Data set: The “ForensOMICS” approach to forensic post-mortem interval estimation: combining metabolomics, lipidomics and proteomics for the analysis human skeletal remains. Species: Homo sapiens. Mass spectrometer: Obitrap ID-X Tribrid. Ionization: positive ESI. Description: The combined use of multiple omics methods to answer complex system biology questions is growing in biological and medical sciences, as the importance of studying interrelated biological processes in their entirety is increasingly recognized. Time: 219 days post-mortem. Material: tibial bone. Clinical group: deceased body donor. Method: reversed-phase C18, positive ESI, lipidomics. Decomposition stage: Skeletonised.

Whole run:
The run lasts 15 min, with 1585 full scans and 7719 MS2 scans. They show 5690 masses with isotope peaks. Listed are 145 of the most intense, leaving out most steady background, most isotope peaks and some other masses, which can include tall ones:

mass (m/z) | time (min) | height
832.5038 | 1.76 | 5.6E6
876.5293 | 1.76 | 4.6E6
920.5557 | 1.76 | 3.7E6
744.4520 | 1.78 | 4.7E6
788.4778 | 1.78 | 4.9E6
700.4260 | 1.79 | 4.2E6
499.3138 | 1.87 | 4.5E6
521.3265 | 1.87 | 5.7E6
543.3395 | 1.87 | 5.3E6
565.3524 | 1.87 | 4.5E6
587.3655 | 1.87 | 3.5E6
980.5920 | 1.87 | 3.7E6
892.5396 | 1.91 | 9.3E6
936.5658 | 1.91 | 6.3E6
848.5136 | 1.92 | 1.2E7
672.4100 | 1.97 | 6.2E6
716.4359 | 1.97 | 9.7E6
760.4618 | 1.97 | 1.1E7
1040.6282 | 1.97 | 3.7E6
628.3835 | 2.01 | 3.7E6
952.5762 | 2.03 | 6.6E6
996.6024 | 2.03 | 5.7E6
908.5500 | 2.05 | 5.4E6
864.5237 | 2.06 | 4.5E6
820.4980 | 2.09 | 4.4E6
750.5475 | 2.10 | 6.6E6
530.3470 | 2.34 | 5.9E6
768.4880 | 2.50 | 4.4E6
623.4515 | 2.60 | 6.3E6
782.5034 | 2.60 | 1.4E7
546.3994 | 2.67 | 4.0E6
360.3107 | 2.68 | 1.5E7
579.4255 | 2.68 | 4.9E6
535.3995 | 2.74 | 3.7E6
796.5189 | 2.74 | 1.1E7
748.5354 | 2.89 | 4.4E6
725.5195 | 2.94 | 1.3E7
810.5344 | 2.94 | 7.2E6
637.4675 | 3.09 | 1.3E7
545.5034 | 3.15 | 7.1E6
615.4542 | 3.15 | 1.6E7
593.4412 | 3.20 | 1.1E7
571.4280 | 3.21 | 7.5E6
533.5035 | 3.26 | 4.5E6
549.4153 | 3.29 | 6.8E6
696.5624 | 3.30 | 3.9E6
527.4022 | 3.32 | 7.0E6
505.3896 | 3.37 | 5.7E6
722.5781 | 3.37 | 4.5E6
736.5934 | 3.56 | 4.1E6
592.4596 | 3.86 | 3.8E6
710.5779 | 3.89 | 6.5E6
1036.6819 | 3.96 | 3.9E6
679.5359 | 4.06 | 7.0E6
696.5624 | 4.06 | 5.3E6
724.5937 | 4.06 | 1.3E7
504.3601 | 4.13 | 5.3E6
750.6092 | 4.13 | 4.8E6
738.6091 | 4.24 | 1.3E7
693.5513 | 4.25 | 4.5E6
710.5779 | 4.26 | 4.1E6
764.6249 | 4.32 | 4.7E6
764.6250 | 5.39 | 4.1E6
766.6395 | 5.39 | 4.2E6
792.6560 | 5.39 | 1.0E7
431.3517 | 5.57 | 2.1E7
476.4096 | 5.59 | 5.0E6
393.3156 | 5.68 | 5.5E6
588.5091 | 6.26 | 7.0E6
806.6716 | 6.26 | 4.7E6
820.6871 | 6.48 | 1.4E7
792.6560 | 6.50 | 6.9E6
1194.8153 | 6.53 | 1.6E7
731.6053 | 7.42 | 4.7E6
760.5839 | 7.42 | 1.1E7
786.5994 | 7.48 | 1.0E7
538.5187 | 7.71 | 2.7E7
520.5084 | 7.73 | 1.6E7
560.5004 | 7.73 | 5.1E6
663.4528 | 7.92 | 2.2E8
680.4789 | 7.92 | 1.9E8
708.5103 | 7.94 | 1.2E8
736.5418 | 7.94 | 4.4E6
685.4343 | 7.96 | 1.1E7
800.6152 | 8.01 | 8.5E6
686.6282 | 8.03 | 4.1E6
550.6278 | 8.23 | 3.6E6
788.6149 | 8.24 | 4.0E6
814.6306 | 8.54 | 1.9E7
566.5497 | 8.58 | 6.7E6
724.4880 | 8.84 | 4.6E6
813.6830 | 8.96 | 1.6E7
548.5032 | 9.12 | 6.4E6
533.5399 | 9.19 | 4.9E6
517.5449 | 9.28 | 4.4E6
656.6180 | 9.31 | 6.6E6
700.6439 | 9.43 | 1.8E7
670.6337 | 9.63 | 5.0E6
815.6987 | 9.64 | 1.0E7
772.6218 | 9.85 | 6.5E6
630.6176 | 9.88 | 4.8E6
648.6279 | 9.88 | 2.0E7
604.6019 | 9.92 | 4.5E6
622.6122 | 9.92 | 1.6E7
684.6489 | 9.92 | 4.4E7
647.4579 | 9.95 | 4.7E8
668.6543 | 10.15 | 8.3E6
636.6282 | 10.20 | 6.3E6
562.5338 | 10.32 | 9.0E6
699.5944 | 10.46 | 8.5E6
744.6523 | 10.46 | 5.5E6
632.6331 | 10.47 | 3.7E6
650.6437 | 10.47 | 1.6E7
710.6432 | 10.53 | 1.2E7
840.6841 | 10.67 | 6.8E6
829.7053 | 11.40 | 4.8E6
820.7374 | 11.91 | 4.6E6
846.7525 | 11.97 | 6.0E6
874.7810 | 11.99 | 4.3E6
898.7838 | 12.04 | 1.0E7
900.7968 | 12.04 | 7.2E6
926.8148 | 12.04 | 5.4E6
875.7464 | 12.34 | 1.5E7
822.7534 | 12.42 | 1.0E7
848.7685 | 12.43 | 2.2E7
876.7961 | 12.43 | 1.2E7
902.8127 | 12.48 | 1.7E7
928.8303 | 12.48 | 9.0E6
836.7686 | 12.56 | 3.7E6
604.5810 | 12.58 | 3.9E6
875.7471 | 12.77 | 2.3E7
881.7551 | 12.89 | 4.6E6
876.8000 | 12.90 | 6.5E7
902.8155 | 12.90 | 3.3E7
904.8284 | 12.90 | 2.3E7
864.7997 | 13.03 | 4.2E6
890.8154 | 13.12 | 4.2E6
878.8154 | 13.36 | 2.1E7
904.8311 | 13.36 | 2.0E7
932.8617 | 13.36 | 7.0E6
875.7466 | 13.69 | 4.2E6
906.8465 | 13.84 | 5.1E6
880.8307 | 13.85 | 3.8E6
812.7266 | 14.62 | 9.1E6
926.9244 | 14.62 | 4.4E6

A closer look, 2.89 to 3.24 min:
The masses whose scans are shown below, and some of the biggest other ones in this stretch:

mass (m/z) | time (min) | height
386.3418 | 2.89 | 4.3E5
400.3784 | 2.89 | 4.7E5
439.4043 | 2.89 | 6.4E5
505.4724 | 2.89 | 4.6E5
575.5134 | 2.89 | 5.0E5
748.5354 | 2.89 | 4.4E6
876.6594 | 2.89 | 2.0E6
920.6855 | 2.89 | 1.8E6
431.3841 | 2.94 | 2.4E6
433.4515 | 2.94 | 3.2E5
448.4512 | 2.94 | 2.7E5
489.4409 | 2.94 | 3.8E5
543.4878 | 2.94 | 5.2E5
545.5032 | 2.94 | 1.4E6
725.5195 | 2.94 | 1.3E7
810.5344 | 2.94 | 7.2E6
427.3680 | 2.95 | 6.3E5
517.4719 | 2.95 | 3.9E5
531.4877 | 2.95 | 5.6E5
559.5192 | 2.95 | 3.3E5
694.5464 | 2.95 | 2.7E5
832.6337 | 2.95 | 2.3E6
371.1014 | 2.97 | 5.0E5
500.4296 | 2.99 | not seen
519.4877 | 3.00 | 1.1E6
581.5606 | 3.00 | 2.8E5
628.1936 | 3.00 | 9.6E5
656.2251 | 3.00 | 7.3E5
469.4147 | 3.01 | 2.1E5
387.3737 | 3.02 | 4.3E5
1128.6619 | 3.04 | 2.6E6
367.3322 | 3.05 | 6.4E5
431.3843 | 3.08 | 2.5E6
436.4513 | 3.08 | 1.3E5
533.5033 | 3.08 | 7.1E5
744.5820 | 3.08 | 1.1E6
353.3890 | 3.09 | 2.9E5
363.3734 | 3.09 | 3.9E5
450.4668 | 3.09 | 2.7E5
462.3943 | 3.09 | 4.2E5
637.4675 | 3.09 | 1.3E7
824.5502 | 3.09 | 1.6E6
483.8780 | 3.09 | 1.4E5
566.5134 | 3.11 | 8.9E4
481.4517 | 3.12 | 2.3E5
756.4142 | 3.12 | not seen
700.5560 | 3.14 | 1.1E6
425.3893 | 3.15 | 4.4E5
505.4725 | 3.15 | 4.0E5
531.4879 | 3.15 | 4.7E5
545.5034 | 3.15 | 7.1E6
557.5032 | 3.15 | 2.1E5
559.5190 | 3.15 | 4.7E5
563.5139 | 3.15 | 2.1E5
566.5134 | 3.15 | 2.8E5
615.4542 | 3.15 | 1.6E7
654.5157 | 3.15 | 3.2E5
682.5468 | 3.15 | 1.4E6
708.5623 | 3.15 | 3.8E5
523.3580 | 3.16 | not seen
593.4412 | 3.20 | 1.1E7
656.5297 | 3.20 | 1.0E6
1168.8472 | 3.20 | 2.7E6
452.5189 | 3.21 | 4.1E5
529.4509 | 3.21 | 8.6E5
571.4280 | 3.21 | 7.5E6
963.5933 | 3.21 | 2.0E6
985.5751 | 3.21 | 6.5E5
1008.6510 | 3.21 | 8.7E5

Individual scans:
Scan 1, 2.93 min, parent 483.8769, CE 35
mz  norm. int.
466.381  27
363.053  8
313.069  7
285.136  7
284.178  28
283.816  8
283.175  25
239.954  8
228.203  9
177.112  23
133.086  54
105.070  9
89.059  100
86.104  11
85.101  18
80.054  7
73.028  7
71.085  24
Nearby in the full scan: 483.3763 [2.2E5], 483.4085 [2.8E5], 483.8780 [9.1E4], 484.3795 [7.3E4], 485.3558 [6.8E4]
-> By mass alone: 105.070 C8H9+, 89.059 C4H9O2+, 85.101 C6H13+, 73.028 C3H5O2+, 71.085 C5H11+. Possible markers: 89.059 (polyethylene glycol unit). No confident formula. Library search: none. The spectrum may be mixed.

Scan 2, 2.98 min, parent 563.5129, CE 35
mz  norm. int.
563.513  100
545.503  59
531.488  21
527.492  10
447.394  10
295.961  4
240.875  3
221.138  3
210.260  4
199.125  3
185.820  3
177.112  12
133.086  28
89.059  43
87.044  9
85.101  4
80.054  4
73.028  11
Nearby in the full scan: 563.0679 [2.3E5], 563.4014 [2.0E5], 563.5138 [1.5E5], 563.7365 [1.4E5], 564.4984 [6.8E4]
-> Precursor loses H2O to 545.503. By mass alone: 89.059 C4H9O2+, 87.044 C4H7O2+, 85.101 C6H13+, 73.028 C3H5O2+. Possible markers: 89.059 (polyethylene glycol unit). No confident formula. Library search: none. The spectrum may be mixed.

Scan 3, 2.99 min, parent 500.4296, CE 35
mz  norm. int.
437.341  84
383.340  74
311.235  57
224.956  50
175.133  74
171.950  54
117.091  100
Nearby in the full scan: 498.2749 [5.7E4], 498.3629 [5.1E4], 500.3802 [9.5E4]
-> Best ion formula, uncertain: C29H58NO5+. This scan alone may not settle the call.

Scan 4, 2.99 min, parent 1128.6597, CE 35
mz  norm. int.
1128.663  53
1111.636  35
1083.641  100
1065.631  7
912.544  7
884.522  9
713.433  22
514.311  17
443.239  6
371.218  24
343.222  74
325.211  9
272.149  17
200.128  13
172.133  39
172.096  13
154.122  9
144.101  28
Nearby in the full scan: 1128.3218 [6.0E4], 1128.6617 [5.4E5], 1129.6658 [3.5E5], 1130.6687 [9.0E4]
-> [M+NH4]+, C54H90N6O18, CC1OC(=O)C(C(C)C)N=C(O)C(C(C)C)OC(=O)C(C(C)C)N=C(O)C(C)OC(=O)C(C(C)C)N=C(O)C(C(C)C)OC(=O)C(C(C)C)N=C(O)C(C)OC(=O)C(C(C)C)N=C(O)C(C(C)C)OC(=O)C(C(C)C)N=C1O, valinomycin [level 2].
Fragment ions:
- 1128.663 C54H94N7O18+ (precursor)
- 1111.636 C54H91N6O18+ (NH3 lost)
- 1083.641 C53H91N6O17+ (CH3NO lost)
- 1065.631 C53H89N6O16+ (CH5NO2 lost)
- 371.218 C19H27N6O2+
- 200.128 C10H18NO3+
- 172.133 C9H18NO2+
- 172.096 C8H14NO3+
- 154.122 C9H16NO+
- 144.101 C7H14NO2+

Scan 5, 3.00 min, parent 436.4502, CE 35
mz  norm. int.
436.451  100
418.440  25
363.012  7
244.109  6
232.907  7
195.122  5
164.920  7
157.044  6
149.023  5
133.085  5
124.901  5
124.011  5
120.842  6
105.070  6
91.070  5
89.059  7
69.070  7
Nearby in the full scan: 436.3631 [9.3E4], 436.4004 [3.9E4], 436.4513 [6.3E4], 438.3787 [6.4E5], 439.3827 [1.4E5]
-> By mass alone: 105.070 C8H9+, 89.059 C4H9O2+, 69.070 C5H9+. Possible markers: 89.059 (polyethylene glycol unit). No confident formula. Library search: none. The spectrum may be mixed.

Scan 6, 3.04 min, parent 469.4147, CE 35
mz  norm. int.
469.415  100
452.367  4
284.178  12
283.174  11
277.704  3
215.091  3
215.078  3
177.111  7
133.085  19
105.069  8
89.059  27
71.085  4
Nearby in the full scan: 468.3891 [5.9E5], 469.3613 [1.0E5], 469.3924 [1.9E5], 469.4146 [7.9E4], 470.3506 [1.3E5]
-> By mass alone: 105.069 C8H9+, 89.059 C4H9O2+, 71.085 C5H11+. Possible markers: 89.059 (polyethylene glycol unit). No confident formula. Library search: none. The spectrum may be mixed.

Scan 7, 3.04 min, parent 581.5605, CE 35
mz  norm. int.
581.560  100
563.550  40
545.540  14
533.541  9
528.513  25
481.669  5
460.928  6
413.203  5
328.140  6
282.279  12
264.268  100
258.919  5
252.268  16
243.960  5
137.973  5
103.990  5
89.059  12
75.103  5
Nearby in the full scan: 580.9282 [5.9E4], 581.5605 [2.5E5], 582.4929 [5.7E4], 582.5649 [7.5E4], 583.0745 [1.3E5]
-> Ion C36H73N2O3+, likely [M+NH4]+ of C36H69NO3; structure open. (p = 0.90).
Fragment ions:
- 581.560 C36H73N2O3+ (precursor)
- 563.550 C36H71N2O2+ (H2O lost)
- 545.540 C36H69N2O+ (2 H2O lost)
- 528.513 C36H66NO+ (2 H2O + NH3 lost)
- 282.279 C18H36NO+
- 264.268 C18H34N+
- 252.268 C17H34N+

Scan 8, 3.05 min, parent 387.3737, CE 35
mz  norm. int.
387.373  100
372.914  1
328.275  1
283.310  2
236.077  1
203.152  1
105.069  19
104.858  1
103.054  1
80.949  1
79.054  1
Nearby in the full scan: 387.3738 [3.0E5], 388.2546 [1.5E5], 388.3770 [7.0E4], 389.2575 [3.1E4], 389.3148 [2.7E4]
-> By mass alone: 105.069 C8H9+, 103.054 C8H7+. Formula candidates: C26H47N2+ 0.22. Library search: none.

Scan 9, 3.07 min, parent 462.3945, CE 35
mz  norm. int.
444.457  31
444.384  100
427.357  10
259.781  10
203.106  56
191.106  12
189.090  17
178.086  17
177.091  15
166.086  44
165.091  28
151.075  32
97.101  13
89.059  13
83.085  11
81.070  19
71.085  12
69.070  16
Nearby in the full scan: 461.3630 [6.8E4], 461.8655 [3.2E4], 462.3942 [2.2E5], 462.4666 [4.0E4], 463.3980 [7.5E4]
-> Best ion formula, uncertain: C29H52NO3+. (p = 0.66).
Fragment ions:
- 444.384 C29H50NO2+ (H2O lost)
- 427.357 C29H47O2+ (H2O + NH3 lost)
- 203.106 C13H15O2+
- 191.106 C12H15O2+
- 189.090 C12H13O2+
- 178.086 C10H12NO2+
- 177.091 C11H13O2+
- 166.086 C9H12NO2+
- 165.091 C10H13O2+
- 151.075 C9H11O2+
- 97.101 C7H13+
- 83.085 C6H11+
- 81.070 C6H9+
- 71.085 C5H11+
- 69.070 C5H9+

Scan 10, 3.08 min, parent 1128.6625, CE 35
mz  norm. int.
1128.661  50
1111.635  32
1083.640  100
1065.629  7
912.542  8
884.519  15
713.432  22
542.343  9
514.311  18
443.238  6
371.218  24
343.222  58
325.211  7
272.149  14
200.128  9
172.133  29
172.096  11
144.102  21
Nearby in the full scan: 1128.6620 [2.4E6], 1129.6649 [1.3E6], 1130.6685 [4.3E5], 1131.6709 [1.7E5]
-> Level 2: valinomycin | C54H90N6O18 | [M+NH4]+ | CC1OC(=O)C(C(C)C)N=C(O)C(C(C)C)OC(=O)C(C(C)C)N=C(O)C(C)OC(=O)C(C(C)C)N=C(O)C(C(C)C)OC(=O)C(C(C)C)N=C(O)C(C)OC(=O)C(C(C)C)N=C(O)C(C(C)C)OC(=O)C(C(C)C)N=C1O.
Fragment ions:
- 1128.661 C54H94N7O18+ (precursor)
- 1111.635 C54H91N6O18+ (NH3 lost)
- 1083.640 C53H91N6O17+ (CH3NO lost)
- 1065.629 C53H89N6O16+ (CH5NO2 lost)
- 272.149 C13H22NO5+
- 200.128 C10H18NO3+
- 172.133 C9H18NO2+
- 172.096 C8H14NO3+
- 144.102 C7H14NO2+

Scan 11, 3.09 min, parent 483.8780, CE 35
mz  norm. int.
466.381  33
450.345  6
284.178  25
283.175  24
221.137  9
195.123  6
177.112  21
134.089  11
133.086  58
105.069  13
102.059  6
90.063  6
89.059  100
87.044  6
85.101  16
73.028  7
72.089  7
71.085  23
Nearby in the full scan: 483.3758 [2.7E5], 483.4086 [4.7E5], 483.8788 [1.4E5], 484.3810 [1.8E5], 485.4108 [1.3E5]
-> By mass alone: 105.069 C8H9+, 89.059 C4H9O2+, 87.044 C4H7O2+, 85.101 C6H13+, 73.028 C3H5O2+, 71.085 C5H11+. Possible markers: 89.059 (polyethylene glycol unit). No confident formula. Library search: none. The spectrum may be mixed.

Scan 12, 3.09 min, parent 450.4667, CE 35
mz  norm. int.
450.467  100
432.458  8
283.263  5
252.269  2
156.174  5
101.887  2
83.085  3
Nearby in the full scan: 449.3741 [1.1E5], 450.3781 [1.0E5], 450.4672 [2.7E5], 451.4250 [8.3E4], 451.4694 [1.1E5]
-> Best ion formula, uncertain: C30H60NO+. This scan alone may not settle the call.

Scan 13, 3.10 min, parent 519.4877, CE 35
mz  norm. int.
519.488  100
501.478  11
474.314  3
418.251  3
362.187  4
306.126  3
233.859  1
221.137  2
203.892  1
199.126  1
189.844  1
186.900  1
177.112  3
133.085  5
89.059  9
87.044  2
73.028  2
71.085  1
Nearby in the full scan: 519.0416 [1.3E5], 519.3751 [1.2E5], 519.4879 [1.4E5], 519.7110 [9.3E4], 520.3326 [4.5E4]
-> By mass alone: 89.059 C4H9O2+, 87.044 C4H7O2+, 73.028 C3H5O2+, 71.085 C5H11+. Possible markers: 89.059 (polyethylene glycol unit). No confident formula. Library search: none. The spectrum may be mixed.

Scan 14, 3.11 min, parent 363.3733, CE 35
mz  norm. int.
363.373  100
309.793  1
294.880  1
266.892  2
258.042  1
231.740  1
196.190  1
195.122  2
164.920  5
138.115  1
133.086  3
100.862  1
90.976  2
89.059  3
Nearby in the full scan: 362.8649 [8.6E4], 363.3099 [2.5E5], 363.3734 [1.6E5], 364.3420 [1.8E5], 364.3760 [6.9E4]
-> By mass alone: 89.059 C4H9O2+. Possible markers: 89.059 (polyethylene glycol unit). No confident formula. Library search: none. The spectrum may be mixed.

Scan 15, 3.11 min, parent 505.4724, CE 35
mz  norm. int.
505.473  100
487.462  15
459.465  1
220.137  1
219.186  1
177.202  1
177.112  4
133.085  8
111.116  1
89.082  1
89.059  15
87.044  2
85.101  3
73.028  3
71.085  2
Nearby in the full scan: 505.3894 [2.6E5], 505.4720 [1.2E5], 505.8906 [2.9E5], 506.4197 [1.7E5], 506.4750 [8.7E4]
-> Precursor loses H2O to 487.462. By mass alone: 111.116 C8H15+, 89.059 C4H9O2+, 87.044 C4H7O2+, 85.101 C6H13+, 73.028 C3H5O2+, 71.085 C5H11+. Possible markers: 89.059 (polyethylene glycol unit). No confident formula. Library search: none. The spectrum may be mixed.

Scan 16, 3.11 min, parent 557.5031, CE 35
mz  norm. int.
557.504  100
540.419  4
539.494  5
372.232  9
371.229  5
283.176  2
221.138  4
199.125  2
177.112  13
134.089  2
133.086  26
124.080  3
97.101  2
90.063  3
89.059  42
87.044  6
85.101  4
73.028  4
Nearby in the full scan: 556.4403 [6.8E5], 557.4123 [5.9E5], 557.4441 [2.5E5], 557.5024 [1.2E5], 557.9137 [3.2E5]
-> By mass alone: 97.101 C7H13+, 89.059 C4H9O2+, 87.044 C4H7O2+, 85.101 C6H13+, 73.028 C3H5O2+. Possible markers: 89.059 (polyethylene glycol unit). No confident formula. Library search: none. The spectrum may be mixed.

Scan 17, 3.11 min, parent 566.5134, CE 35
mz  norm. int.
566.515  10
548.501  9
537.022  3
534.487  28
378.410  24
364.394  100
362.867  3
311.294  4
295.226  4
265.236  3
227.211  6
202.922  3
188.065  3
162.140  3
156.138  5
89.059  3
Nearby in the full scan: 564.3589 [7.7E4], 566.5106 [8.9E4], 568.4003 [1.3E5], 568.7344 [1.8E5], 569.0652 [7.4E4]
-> Best ion formula, uncertain: C35H68NO4+. (p = 0.72).
Fragment ions:
- 566.515 C35H68NO4+ (precursor)
- 548.501 C35H66NO3+ (H2O lost)
- 534.487 C34H64NO3+ (CH4O lost)
- 378.410 C26H52N+
- 364.394 C25H50N+
- 156.138 C9H18NO+

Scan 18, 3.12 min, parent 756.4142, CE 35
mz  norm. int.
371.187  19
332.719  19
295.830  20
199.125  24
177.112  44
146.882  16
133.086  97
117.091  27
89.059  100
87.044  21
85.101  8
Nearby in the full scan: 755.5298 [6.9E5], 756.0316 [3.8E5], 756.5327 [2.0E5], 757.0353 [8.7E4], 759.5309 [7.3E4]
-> By mass alone: 117.091 C6H13O2+, 89.059 C4H9O2+, 87.044 C4H7O2+, 85.101 C6H13+. Possible markers: 89.059 (polyethylene glycol unit). Formula candidates: C38H62NO14+ 0.34. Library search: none.

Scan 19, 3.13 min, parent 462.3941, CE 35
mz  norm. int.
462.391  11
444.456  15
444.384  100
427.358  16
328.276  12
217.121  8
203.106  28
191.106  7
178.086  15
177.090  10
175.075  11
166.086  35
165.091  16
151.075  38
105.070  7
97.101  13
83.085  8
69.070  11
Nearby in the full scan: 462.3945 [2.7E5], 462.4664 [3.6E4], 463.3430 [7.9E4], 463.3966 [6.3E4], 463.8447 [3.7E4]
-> Best ion formula, uncertain: C29H52NO3+. (p = 0.66).
Fragment ions:
- 462.391 C29H52NO3+ (precursor)
- 444.384 C29H50NO2+ (H2O lost)
- 328.276 C23H36O+•
- 217.121 C14H17O2+
- 203.106 C13H15O2+
- 191.106 C12H15O2+
- 178.086 C10H12NO2+
- 177.090 C11H13O2+
- 175.075 C11H11O2+
- 166.086 C9H12NO2+
- 165.091 C10H13O2+
- 151.075 C9H11O2+
- 105.070 C8H9+
- 97.101 C7H13+
- 83.085 C6H11+
- 69.070 C5H9+

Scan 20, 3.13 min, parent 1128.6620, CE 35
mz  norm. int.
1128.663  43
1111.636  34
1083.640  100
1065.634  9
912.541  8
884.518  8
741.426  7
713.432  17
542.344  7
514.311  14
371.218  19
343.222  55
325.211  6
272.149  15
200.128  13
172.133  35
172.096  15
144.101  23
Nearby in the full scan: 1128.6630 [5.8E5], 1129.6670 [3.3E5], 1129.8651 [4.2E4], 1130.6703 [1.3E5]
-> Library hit: valinomycin; C54H90N6O18; [M+NH4]+; CC1OC(=O)C(C(C)C)N=C(O)C(C(C)C)OC(=O)C(C(C)C)N=C(O)C(C)OC(=O)C(C(C)C)N=C(O)C(C(C)C)OC(=O)C(C(C)C)N=C(O)C(C)OC(=O)C(C(C)C)N=C(O)C(C(C)C)OC(=O)C(C(C)C)N=C1O. A positional isomer or stereoisomer could give the same spectrum.
Fragment ions:
- 1128.663 C54H94N7O18+ (precursor)
- 1111.636 C54H91N6O18+ (NH3 lost)
- 1083.640 C53H91N6O17+ (CH3NO lost)
- 371.218 C19H27N6O2+
- 325.211 C17H29N2O4+
- 272.149 C13H22NO5+
- 200.128 C10H18NO3+
- 172.133 C9H18NO2+
- 172.096 C8H14NO3+
- 144.101 C7H14NO2+

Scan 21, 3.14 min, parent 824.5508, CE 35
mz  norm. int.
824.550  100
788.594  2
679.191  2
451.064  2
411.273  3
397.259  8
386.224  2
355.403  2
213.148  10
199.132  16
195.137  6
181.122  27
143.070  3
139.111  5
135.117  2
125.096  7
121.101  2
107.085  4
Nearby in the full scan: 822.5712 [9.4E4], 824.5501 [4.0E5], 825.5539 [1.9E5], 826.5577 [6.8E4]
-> Tentatively CCC1CC2CCC(O2)C(C)C(=O)OC(C)CC2CCC(O2)C(C)C(=O)OC(C(C)C)CC2CCC(O2)C(C)C(=O)OC(C(C)C)CC2CCC(O2)C(C)C(=O)O1 or a related isomer (C45H74O12, [M+NH4]+). (p = 0.52).
Candidates for C45H74O12 [M+NH4]+, with the chance of each:
- CCC1CC2CCC(O2)C(C)C(=O)OC(C)CC2CCC(O2)C(C)C(=O)OC(C(C)C)CC2CCC(O2)C(C)C(=O)OC(C(C)C)CC2CCC(O2)C(C)C(=O)O1: 0.21
- CCC1CC2CCC(O2)C(C)C(=O)OC(C(C)C)CC2CCC(O2)C(C)C(=O)OC(C(C)C)CC2CCC(O2)C(C)C(=O)OC(C)CC2CCC(O2)C(C)C(=O)O1: 0.16
- CCC1CC2CCC(O2)C(C)C(=O)OC(CC)CC2CCC(O2)C(C)C(=O)OC(C(C)C)CC2CCC(O2)C(C)C(=O)OC(CC)CC2CCC(O2)C(C)C(=O)O1 (in silico): 0.06
- something else: 0.57
Fragment ions:
- 824.550 C45H78NO12+ (precursor)
- 411.273 C23H39O6+
- 397.259 C22H37O6+
- 213.148 C12H21O3+
- 199.132 C11H19O3+
- 195.137 C12H19O2+
- 181.122 C11H17O2+
- 143.070 C7H11O3+
- 139.111 C9H15O+
- 135.117 C10H15+
- 125.096 C8H13O+
- 121.101 C9H13+
- 107.085 C8H11+

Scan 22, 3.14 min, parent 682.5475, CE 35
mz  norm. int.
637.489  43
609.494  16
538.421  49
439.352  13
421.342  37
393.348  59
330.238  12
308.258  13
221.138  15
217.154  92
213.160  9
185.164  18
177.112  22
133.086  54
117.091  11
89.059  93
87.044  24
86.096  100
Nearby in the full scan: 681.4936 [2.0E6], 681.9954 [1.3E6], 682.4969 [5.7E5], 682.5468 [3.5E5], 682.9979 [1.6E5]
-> Precursor loses C2H7N to 637.489. By mass alone: 117.091 C6H13O2+, 89.059 C4H9O2+, 87.044 C4H7O2+, 86.096 C5H12N+. Possible markers: 89.059 (polyethylene glycol unit), 86.096 (leucine or isoleucine immonium). No confident formula. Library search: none. The spectrum may be mixed.

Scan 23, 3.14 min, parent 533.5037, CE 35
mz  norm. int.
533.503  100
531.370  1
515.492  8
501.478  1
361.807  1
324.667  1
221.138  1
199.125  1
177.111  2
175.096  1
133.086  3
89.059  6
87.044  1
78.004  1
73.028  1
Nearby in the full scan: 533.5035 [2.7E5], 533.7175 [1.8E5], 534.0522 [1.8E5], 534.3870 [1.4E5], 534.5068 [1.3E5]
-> Best ion formula, uncertain: C34H65N2O2+. This scan alone may not settle the call. (p = 0.75) The spectrum may be mixed.
Fragment ions:
- 533.503 C34H65N2O2+ (precursor)
- 515.492 C34H63N2O+ (H2O lost)
- 501.478 C33H61N2O+ (CH4O lost)
- 87.044 C4H7O2+
- 73.028 C3H5O2+

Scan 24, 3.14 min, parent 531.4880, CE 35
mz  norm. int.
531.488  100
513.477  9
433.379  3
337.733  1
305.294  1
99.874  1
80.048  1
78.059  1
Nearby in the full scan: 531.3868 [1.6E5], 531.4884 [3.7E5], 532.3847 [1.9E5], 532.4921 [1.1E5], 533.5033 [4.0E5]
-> Best ion formula, uncertain: C34H63N2O2+. This scan alone may not settle the call. (p = 0.77).
Fragment ions:
- 531.488 C34H63N2O2+ (precursor)
- 513.477 C34H61N2O+ (H2O lost)
- 433.379 C27H49N2O2+ (C7H14 lost)
- 305.294 C20H37N2+

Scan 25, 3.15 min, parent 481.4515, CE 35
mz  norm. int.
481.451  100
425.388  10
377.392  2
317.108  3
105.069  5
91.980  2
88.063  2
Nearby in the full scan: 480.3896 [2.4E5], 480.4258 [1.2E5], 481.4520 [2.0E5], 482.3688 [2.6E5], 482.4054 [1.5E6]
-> Precursor loses C4H8 to 425.388. By mass alone: 105.069 C8H9+. Formula candidates: C33H57N2+ 0.10. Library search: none.

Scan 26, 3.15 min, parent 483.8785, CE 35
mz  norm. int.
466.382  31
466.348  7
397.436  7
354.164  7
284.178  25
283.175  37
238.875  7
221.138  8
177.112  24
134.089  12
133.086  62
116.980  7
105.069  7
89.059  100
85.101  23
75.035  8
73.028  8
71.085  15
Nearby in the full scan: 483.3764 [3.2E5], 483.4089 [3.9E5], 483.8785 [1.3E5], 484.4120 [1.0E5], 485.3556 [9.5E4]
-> By mass alone: 105.069 C8H9+, 89.059 C4H9O2+, 85.101 C6H13+, 73.028 C3H5O2+, 71.085 C5H11+. Possible markers: 89.059 (polyethylene glycol unit). No confident formula. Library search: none. The spectrum may be mixed.

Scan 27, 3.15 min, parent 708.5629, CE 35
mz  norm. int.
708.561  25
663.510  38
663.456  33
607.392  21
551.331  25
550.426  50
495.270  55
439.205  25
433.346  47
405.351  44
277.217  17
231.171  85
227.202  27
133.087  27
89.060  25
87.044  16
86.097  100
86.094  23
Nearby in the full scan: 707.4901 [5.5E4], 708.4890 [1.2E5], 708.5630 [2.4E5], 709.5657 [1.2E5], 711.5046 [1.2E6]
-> By mass alone: 89.060 C4H9O2+, 87.044 C4H7O2+. Possible markers: 89.060 (polyethylene glycol unit). No confident formula. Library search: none.

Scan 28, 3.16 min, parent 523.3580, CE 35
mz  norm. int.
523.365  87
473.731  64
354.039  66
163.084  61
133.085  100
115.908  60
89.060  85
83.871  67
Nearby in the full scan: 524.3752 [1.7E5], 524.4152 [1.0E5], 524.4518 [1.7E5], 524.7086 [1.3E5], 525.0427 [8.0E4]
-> Best ion formula, uncertain: C28H52NaO7+. This scan alone may not settle the call.

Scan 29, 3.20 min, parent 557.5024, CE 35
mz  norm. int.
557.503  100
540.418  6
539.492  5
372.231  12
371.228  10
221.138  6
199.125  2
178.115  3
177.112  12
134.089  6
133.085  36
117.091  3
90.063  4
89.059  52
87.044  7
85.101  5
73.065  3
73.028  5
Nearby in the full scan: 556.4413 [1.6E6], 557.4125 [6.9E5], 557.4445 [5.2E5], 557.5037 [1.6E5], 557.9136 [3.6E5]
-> By mass alone: 117.091 C6H13O2+, 89.059 C4H9O2+, 87.044 C4H7O2+, 85.101 C6H13+, 73.065 C4H9O+, 73.028 C3H5O2+. Possible markers: 89.059 (polyethylene glycol unit). No confident formula. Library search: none. The spectrum may be mixed.

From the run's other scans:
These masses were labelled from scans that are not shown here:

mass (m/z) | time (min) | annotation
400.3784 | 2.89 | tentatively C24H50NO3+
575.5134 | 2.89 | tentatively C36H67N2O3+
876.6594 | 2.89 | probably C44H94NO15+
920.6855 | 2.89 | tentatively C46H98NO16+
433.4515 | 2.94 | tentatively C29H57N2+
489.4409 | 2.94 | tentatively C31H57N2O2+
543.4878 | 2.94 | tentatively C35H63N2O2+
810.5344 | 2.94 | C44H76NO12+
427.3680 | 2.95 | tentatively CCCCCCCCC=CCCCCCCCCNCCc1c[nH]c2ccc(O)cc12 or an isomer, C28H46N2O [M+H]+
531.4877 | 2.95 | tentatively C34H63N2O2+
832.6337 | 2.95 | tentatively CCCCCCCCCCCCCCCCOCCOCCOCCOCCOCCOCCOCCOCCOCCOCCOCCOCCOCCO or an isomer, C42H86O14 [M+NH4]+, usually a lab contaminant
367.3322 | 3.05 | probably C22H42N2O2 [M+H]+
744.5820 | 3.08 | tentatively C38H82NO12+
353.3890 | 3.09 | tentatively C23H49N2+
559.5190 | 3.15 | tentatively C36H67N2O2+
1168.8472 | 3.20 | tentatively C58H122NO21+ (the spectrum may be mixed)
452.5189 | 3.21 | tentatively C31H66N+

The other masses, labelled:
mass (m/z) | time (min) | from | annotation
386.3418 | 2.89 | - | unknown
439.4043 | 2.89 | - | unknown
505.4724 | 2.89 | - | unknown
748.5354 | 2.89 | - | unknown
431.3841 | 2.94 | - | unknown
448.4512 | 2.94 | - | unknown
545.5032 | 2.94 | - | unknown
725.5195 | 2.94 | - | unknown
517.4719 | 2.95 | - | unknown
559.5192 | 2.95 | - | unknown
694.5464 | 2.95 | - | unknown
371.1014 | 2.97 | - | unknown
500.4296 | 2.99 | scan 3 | tentatively C29H58NO5+ (not in the survey scan, so doubtful)
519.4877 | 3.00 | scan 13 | unknown
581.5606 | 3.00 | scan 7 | probably C36H69NO3 [M+NH4]+
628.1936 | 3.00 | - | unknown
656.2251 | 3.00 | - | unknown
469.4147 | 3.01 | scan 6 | unknown
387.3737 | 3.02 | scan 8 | unknown
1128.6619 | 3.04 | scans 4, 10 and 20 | putatively valinomycin, C54H90N6O18 [M+NH4]+
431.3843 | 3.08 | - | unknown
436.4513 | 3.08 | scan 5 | unknown
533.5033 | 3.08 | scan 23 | tentatively C34H65N2O2+ (the spectrum may be mixed)
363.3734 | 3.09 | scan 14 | unknown
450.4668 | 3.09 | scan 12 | tentatively C30H60NO+
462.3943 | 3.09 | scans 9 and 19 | tentatively C29H52NO3+
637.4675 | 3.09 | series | probably a PEG-type polymer or detergent, in a series 44.026 Da apart in neutral mass
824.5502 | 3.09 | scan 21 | tentatively CCC1CC2CCC(O2)C(C)C(=O)OC(C)CC2CCC(O2)C(C)C(=O)OC(C(C)C)CC2CCC(O2)C(C)C(=O)OC(C(C)C)CC2CCC(O2)C(C)C(=O)O1 or an isomer, C45H74O12 [M+NH4]+
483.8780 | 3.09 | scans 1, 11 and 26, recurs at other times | unknown (perhaps background, or a peak's tail)
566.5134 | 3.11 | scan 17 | tentatively C35H68NO4+
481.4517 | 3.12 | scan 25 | unknown
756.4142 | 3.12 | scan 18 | unknown
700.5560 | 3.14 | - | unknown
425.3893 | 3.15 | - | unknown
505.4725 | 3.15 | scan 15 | unknown
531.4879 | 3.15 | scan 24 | tentatively C34H63N2O2+
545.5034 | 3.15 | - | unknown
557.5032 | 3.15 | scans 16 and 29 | unknown
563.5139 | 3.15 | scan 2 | unknown
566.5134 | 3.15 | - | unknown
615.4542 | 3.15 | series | probably a PEG-type polymer or detergent, in a series 44.026 Da apart in neutral mass
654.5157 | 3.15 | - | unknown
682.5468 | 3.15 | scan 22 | unknown
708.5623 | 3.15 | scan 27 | unknown
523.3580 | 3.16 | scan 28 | tentatively C28H52NaO7+ (not in the survey scan, so doubtful)
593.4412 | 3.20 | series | probably a PEG-type polymer or detergent, in a series 44.026 Da apart in neutral mass
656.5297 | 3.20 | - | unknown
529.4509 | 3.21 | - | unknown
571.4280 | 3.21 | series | probably a PEG-type polymer or detergent, in a series 44.026 Da apart in neutral mass
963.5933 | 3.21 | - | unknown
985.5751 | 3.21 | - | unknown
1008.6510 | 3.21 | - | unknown